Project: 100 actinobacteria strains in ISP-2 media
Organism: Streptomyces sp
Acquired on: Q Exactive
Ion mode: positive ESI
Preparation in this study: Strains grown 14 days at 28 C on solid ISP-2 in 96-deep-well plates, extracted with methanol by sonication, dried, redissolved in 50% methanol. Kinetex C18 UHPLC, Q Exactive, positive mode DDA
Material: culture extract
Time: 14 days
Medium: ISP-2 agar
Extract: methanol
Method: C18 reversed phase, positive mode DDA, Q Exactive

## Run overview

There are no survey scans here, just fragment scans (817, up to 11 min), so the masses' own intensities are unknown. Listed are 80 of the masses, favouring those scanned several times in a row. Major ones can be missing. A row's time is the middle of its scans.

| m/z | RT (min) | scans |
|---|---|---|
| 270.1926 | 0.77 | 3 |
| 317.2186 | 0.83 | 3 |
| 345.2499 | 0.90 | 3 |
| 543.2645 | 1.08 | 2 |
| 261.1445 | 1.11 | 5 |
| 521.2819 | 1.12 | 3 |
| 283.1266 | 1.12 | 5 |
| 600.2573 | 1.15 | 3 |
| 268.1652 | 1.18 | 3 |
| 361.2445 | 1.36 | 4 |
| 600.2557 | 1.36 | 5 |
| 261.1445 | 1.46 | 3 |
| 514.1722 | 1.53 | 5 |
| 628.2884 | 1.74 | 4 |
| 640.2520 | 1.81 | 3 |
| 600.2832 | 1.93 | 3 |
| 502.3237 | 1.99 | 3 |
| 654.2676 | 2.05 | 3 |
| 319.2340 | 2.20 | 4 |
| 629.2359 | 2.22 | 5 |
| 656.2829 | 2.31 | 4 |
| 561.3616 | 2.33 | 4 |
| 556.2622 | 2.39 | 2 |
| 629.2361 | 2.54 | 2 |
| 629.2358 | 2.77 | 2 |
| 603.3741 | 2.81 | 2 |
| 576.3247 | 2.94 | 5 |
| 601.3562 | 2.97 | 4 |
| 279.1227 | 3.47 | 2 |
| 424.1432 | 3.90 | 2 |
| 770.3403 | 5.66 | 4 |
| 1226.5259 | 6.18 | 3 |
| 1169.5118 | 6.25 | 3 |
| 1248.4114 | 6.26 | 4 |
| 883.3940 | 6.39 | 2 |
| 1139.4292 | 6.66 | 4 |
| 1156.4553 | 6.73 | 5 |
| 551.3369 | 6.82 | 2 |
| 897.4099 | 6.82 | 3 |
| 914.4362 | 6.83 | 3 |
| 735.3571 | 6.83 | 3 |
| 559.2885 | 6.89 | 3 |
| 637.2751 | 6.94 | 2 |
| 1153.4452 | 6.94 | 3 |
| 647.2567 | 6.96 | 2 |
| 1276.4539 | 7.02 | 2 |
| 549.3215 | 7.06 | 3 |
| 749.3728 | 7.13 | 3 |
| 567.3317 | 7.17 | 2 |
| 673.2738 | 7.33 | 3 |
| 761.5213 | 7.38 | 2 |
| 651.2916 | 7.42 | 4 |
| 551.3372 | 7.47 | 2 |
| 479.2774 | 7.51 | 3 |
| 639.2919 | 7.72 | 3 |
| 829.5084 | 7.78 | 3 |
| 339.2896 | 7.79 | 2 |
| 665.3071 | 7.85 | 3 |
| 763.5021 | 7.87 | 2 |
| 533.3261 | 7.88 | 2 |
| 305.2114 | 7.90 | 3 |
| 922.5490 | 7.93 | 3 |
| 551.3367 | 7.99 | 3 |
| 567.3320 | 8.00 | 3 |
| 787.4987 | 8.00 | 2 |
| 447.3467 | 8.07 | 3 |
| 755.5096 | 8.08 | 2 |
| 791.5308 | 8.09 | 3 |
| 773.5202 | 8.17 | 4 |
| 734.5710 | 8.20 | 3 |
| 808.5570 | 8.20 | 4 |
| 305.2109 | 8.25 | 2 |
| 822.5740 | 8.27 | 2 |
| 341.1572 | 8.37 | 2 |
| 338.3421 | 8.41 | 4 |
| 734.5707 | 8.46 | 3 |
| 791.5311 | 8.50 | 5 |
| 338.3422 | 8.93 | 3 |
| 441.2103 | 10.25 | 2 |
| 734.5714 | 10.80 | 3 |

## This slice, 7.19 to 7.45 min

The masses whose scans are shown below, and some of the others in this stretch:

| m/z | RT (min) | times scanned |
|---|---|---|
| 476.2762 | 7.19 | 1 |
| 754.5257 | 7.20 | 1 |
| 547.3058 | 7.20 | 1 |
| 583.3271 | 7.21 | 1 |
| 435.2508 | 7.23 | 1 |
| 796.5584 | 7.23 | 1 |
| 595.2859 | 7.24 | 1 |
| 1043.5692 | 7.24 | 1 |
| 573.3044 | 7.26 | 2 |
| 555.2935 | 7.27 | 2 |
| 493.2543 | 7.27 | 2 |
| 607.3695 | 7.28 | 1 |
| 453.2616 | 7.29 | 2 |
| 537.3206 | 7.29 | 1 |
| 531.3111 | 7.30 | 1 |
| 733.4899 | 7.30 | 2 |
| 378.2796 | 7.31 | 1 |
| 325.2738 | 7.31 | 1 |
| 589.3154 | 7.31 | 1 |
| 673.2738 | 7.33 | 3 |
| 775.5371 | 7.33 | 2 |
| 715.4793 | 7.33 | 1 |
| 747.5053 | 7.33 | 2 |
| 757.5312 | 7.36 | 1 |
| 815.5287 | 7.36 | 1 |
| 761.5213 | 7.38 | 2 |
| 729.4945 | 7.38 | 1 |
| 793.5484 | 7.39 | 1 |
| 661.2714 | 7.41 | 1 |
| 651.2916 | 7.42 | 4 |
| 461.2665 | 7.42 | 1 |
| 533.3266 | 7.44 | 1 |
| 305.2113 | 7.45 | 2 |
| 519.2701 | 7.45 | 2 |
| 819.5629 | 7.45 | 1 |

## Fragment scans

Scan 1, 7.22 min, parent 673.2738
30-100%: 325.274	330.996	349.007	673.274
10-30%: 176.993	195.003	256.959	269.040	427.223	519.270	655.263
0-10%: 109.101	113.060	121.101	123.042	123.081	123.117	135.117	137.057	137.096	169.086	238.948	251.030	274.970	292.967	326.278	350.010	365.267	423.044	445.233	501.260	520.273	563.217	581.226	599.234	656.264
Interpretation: Best ion formula, uncertain: C26H52NaO14P2+.
Peaks:
  176.993: C3H7NaO5P+
  195.003: C3H9NaO6P+
  256.959: C3H8NaO8P2+
  325.274: C20H37O3+
  423.044: C9H22NaO13P2+
  427.223: C20H37NaO6P+
  519.270: C23H45NaO9P+
  655.263: C26H50NaO13P2+ loss of H2O
  673.274: C26H52NaO14P2+ precursor

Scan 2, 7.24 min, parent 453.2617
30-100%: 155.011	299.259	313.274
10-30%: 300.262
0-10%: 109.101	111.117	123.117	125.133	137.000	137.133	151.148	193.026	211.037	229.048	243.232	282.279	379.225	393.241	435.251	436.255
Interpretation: Probably LPG 15:0, C21H43O9P, as [M+H-H2O]+.
Peaks:
  109.101: C8H13+
  155.011: C3H8O5P+
  299.259: C18H35O3+
  313.274: C19H37O3+
  435.251: C21H40O7P+ loss of H2O

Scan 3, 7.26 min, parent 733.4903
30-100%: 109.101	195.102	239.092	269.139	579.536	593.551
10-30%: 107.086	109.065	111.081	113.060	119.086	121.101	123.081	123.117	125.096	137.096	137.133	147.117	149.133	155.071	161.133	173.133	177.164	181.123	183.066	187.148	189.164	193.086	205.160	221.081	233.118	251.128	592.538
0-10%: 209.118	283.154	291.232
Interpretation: Best ion formula, uncertain: C42H69O10+.
Peaks:
  107.086: C8H11+
  109.065: C7H9O+
  109.101: C8H13+
  111.081: C7H11O+
  113.060: C6H9O2+
  119.086: C9H11+
  121.101: C9H13+
  123.117: C9H15+
  125.096: C8H13O+
  137.096: C9H13O+
  137.133: C10H17+
  147.117: C11H15+
  149.133: C11H17+
  155.071: C8H11O3+
  161.133: C12H17+
  173.133: C13H17+
  177.164: C13H21+
  181.123: C11H17O2+
  183.066: C9H11O4+
  187.148: C14H19+
  189.164: C14H21+
  193.086: C11H13O3+
  195.102: C11H15O3+
  205.160: C14H21O+
  209.118: C12H17O3+
  221.081: C12H13O4+
  233.118: C14H17O3+
  239.092: C12H15O5+
  251.128: C14H19O4+
  269.139: C14H21O5+
  283.154: C15H23O5+
  291.232: C19H31O2+

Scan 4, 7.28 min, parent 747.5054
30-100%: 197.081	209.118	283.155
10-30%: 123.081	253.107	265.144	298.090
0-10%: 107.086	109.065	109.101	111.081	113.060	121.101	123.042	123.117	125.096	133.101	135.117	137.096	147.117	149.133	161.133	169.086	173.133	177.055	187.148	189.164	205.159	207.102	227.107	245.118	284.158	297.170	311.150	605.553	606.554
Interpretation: Tentative formulas, best first: C43H71O10+, score 0.75. The first would be C43H70O10 as [M+H]+. If C43H71O10+: assigned ions: 311.150 C16H23O6+, 297.170 C16H25O5+, 283.155 C15H23O5+, 265.144 C15H21O4+, 253.107 C13H17O5+, 245.118 C15H17O3+, 227.107 C15H15O2+, 209.118 C12H17O3+, 207.102 C12H15O3+, 205.159 C14H21O+, 197.081 C10H13O4+, 189.164 C14H21+, 187.148 C14H19+, 177.055 C10H9O3+, 173.133 C13H17+, 169.086 C9H13O3+, 161.133 C12H17+, 149.133 C11H17+, 147.117 C11H15+, 137.096 C9H13O+, 135.117 C10H15+, 133.101 C10H13+, 125.096 C8H13O+, 123.117 C9H15+, 121.101 C9H13+, 113.060 C6H9O2+, 111.081 C7H11O+, 109.101 C8H13+, 109.065 C7H9O+, 107.086 C8H11+. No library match.

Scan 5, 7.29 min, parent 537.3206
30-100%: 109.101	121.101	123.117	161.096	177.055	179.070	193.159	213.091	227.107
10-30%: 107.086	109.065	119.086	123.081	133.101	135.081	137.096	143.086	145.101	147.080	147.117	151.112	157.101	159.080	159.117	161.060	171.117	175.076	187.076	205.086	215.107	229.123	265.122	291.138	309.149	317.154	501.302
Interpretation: Best ion formula, uncertain: C33H45O6+.
Peaks:
  107.086: C8H11+
  109.065: C7H9O+
  109.101: C8H13+
  119.086: C9H11+
  121.101: C9H13+
  123.117: C9H15+
  133.101: C10H13+
  135.081: C9H11O+
  137.096: C9H13O+
  143.086: C11H11+
  145.101: C11H13+
  147.080: C10H11O+
  147.117: C11H15+
  151.112: C10H15O+
  157.101: C12H13+
  159.080: C11H11O+
  159.117: C12H15+
  161.060: C10H9O2+
  161.096: C11H13O+
  171.117: C13H15+
  175.076: C11H11O2+
  177.055: C10H9O3+
  179.070: C10H11O3+
  187.076: C12H11O2+
  193.159: C13H21O+
  205.086: C12H13O3+
  213.091: C14H13O2+
  215.107: C14H15O2+
  227.107: C15H15O2+
  229.123: C15H17O2+
  265.122: C18H17O2+
  291.138: C20H19O2+
  309.149: C20H21O3+
  317.154: C22H21O2+
  501.302: C33H41O4+ loss of 2 H2O

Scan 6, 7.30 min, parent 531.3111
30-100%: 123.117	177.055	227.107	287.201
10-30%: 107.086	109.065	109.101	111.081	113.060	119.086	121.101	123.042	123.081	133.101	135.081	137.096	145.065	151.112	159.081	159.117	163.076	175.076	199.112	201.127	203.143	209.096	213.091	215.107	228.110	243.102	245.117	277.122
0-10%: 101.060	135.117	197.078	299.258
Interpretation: Ion formula C34H43O5+; adduct and structure open. Another ion of the same compound would help confirm this.
Peaks:
  101.060: C5H9O2+
  107.086: C8H11+
  109.065: C7H9O+
  109.101: C8H13+
  111.081: C7H11O+
  113.060: C6H9O2+
  119.086: C9H11+
  121.101: C9H13+
  123.117: C9H15+
  133.101: C10H13+
  135.081: C9H11O+
  135.117: C10H15+
  137.096: C9H13O+
  145.065: C10H9O+
  151.112: C10H15O+
  159.081: C11H11O+
  159.117: C12H15+
  163.076: C10H11O2+
  175.076: C11H11O2+
  177.055: C10H9O3+
  199.112: C14H15O+
  201.127: C14H17O+
  203.143: C14H19O+
  209.096: C15H13O+
  213.091: C14H13O2+
  215.107: C14H15O2+
  227.107: C15H15O2+
  243.102: C15H15O3+
  245.117: C15H17O3+
  277.122: C19H17O2+
  287.201: C19H27O2+
  299.258: C18H35O3+

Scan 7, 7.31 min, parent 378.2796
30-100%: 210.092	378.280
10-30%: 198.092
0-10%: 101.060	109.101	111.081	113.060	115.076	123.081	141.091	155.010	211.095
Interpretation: Best ion formula, uncertain: C26H36NO+.
Peaks:
  198.092: C13H12NO+
  210.092: C14H12NO+
  378.280: C26H36NO+ precursor

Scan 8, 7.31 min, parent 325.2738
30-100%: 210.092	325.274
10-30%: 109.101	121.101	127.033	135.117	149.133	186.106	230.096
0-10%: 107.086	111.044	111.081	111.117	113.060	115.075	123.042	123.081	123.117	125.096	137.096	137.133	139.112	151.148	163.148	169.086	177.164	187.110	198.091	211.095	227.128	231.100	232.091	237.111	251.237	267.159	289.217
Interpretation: Best ion formula, uncertain: C20H37O3+.

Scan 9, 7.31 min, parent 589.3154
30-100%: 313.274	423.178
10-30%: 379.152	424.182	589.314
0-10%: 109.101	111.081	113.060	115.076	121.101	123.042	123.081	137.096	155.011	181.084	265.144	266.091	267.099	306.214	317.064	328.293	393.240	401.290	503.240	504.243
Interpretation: Best ion formula, uncertain: C34H46NaO7+. Another ion of the same compound would help confirm this.
Peaks:
  267.099: C15H16NaO3+
  313.274: C19H37O3+
  379.152: C21H24NaO5+
  423.178: C23H28NaO6+
  503.240: C29H36NaO6+ loss of C5H10O
  589.314: C34H46NaO7+ precursor

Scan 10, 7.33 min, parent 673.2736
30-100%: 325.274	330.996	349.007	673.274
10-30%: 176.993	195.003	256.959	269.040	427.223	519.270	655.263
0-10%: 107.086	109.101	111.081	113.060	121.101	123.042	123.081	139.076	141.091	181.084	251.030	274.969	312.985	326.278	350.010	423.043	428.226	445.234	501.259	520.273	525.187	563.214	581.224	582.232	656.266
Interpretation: Best ion formula, uncertain: C26H52NaO14P2+.
Peaks:
  121.101: C9H13+
  123.042: C5H8NaO2+
  176.993: C3H7NaO5P+
  195.003: C3H9NaO6P+
  256.959: C3H8NaO8P2+
  269.040: C6H15NaO8P+
  325.274: C20H37O3+
  423.043: C9H22NaO13P2+
  427.223: C20H37NaO6P+
  501.259: C23H43NaO8P+
  581.224: C23H44NaO11P2+ loss of C3H8O3
  655.263: C26H50NaO13P2+ loss of H2O
  673.274: C26H52NaO14P2+ precursor

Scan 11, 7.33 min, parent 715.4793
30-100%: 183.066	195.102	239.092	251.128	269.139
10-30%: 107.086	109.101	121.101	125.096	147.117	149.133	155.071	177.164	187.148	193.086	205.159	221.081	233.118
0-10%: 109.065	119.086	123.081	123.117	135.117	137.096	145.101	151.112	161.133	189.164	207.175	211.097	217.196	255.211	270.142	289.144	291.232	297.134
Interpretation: Best ion formula, uncertain: C42H67O9+. Another ion of the same compound would help confirm this.
Peaks:
  107.086: C8H11+
  109.065: C7H9O+
  109.101: C8H13+
  119.086: C9H11+
  121.101: C9H13+
  123.117: C9H15+
  125.096: C8H13O+
  135.117: C10H15+
  137.096: C9H13O+
  145.101: C11H13+
  147.117: C11H15+
  149.133: C11H17+
  151.112: C10H15O+
  155.071: C8H11O3+
  161.133: C12H17+
  177.164: C13H21+
  183.066: C9H11O4+
  187.148: C14H19+
  189.164: C14H21+
  193.086: C11H13O3+
  195.102: C11H15O3+
  205.159: C14H21O+
  207.175: C14H23O+
  211.097: C11H15O4+
  217.196: C16H25+
  221.081: C12H13O4+
  233.118: C14H17O3+
  239.092: C12H15O5+
  251.128: C14H19O4+
  255.211: C19H27+
  269.139: C14H21O5+
  289.144: C17H21O4+
  291.232: C19H31O2+
  297.134: C15H21O6+

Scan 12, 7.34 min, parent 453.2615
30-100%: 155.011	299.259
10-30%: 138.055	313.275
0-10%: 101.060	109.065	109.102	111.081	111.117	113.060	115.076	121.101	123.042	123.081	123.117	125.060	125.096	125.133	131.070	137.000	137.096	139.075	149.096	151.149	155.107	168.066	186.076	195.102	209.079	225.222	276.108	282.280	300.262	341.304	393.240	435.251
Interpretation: Tentatively the lipid LPG 15:0 (C21H43O9P, [M+H-H2O]+).
Peaks:
  109.065: C7H9O+
  109.102: C8H13+
  111.081: C7H11O+
  113.060: C6H9O2+
  123.117: C9H15+
  137.000: C3H6O4P+
  155.011: C3H8O5P+
  299.259: C18H35O3+
  313.275: C19H37O3+
  435.251: C21H40O7P+ loss of H2O

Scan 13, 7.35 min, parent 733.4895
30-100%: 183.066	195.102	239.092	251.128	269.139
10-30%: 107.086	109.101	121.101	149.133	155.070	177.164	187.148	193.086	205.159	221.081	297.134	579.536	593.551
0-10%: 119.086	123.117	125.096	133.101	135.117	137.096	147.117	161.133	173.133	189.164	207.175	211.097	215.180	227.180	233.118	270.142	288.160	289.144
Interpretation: Best ion formula, uncertain: C42H69O10+.
Peaks:
  107.086: C8H11+
  109.101: C8H13+
  119.086: C9H11+
  121.101: C9H13+
  123.117: C9H15+
  125.096: C8H13O+
  133.101: C10H13+
  135.117: C10H15+
  137.096: C9H13O+
  147.117: C11H15+
  149.133: C11H17+
  155.070: C8H11O3+
  161.133: C12H17+
  173.133: C13H17+
  177.164: C13H21+
  183.066: C9H11O4+
  187.148: C14H19+
  189.164: C14H21+
  193.086: C11H13O3+
  195.102: C11H15O3+
  205.159: C14H21O+
  207.175: C14H23O+
  211.097: C11H15O4+
  215.180: C16H23+
  221.081: C12H13O4+
  227.180: C17H23+
  233.118: C14H17O3+
  239.092: C12H15O5+
  251.128: C14H19O4+
  269.139: C14H21O5+
  289.144: C17H21O4+
  297.134: C15H21O6+

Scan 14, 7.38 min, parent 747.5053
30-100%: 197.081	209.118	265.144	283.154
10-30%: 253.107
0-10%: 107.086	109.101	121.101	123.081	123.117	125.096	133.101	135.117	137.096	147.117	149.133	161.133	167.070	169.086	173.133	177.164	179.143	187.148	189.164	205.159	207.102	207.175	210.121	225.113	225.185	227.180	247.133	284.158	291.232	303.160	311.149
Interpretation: Tentative formulas, best first: C43H71O10+, score 0.69. The first would be C43H70O10 as [M+H]+. If C43H71O10+: fragment formulas: 311.149 C16H23O6+, 283.154 C15H23O5+, 265.144 C15H21O4+, 253.107 C13H17O5+, 209.118 C12H17O3+, 207.102 C12H15O3+, 205.159 C14H21O+, 197.081 C10H13O4+, 189.164 C14H21+, 187.148 C14H19+, 169.086 C9H13O3+, 149.133 C11H17+, 121.101 C9H13+, 109.101 C8H13+. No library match.

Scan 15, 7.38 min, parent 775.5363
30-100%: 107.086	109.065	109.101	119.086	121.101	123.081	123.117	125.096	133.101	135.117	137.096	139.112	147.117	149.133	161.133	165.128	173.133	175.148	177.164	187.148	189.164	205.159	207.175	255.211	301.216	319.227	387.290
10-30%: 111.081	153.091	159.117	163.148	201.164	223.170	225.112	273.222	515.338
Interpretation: Oligomycin C, CCC1C=CC=CCC(C)C(O)C(C)C(=O)C(C)C(O)C(C)C(=O)C(C)C(O)C(C)C=CC(=O)OC2C(C)C(CC1)OC1(CCC(C)C(CC(C)O)O1)C2C or a close isomer (C45H74O10, [M+H]+).
Candidates for C45H74O10 [M+H]+, with the chance of each:
  Oligomycin C, CCC1C=CC=CCC(C)C(O)C(C)C(=O)C(C)C(O)C(C)C(=O)C(C)C(O)C(C)C=CC(=O)OC2C(C)C(CC1)OC1(CCC(C)C(CC(C)O)O1)C2C (11%)
  something else (89%)
Peaks:
  107.086: C8H11+
  109.065: C7H9O+
  109.101: C8H13+
  111.081: C7H11O+
  119.086: C9H11+
  121.101: C9H13+
  123.117: C9H15+
  125.096: C8H13O+
  133.101: C10H13+
  135.117: C10H15+
  137.096: C9H13O+
  139.112: C9H15O+
  147.117: C11H15+
  149.133: C11H17+
  153.091: C9H13O2+
  159.117: C12H15+
  161.133: C12H17+
  163.148: C12H19+
  165.128: C11H17O+
  173.133: C13H17+
  175.148: C13H19+
  177.164: C13H21+
  187.148: C14H19+
  189.164: C14H21+
  201.164: C15H21+
  205.159: C14H21O+
  207.175: C14H23O+
  223.170: C14H23O2+
  225.112: C12H17O4+
  255.211: C19H27+
  273.222: C19H29O+
  301.216: C20H29O2+
  319.227: C20H31O3+
  387.290: C25H39O3+
  515.338: C31H47O6+

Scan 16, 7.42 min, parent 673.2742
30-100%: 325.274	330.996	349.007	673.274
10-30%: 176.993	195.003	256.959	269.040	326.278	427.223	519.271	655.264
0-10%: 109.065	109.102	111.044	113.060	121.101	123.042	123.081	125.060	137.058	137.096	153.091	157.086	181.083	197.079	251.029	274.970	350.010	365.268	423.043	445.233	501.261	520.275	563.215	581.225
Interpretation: Best ion formula, uncertain: C26H52NaO14P2+.
Peaks:
  123.042: C5H8NaO2+
  176.993: C3H7NaO5P+
  195.003: C3H9NaO6P+
  256.959: C3H8NaO8P2+
  269.040: C6H15NaO8P+
  325.274: C20H37O3+
  349.007: C6H16NaO11P2+
  423.043: C9H22NaO13P2+
  427.223: C20H37NaO6P+
  581.225: C23H44NaO11P2+ loss of C3H8O3
  655.264: C26H50NaO13P2+ loss of H2O
  673.274: C26H52NaO14P2+ precursor

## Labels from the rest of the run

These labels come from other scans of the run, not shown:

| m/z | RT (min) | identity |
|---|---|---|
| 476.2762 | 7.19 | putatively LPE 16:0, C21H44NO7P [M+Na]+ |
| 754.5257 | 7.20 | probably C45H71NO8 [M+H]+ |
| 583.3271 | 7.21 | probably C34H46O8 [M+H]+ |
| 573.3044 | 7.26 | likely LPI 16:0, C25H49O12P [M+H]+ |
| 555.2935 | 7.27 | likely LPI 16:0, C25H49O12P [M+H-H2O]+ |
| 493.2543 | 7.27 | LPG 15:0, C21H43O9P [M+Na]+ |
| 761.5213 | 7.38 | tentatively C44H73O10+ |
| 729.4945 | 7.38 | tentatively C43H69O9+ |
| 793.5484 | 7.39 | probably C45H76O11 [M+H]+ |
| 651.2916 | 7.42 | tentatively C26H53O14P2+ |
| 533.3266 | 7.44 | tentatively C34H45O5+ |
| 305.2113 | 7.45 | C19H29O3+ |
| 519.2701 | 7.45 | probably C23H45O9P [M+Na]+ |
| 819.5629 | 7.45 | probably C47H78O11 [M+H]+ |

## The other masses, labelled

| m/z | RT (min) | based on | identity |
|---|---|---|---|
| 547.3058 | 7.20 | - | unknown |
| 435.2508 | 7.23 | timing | probably [M+H-2H2O]+ of the molecule that gives 453.2616 (likely LPG 15:0) |
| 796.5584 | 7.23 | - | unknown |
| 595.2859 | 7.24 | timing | probably [M+Na]+ of the molecule that gives 573.3044 (likely LPI 16:0) |
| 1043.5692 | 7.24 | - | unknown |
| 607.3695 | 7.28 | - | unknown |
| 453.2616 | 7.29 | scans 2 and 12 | likely LPG 15:0, C21H43O9P [M+H-H2O]+ |
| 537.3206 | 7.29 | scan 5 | tentatively C33H45O6+ |
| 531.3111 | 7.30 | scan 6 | probably C34H43O5+ |
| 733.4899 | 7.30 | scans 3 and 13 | tentatively C42H69O10+ |
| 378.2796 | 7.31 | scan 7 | tentatively C26H36NO+ |
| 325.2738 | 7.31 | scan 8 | tentatively C20H37O3+ |
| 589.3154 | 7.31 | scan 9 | tentatively C34H46NaO7+ |
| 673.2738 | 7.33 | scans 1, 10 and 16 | tentatively C26H52NaO14P2+ |
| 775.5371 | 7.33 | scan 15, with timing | Oligomycin C or an isomer, C45H74O10 [M+H]+, though it may just be [M+H-H2O]+ of the molecule that gives 793.5484 (C45H76O11) |
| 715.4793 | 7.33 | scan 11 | tentatively C42H67O9+ |
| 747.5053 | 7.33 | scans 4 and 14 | unknown |
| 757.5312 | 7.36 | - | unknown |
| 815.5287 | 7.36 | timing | probably [M+Na]+ of the molecule that gives 793.5484 (C45H76O11) |
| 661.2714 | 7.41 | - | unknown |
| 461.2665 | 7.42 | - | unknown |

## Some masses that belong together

- At 7.26 min, 2 masses probably come from one molecule, likely LPI 16:0 (C25H49O12P): 573.3044 [M+H]+ and 595.2859 [M+Na]+.
- At 7.29 min, 2 masses probably come from one molecule, likely LPG 15:0 (C21H43O9P): 453.2616 [M+H-H2O]+ and 435.2508 [M+H-2H2O]+.
- At 7.39 min, 2 masses probably come from one molecule, C45H76O11: 793.5484 [M+H]+ and 815.5287 [M+Na]+.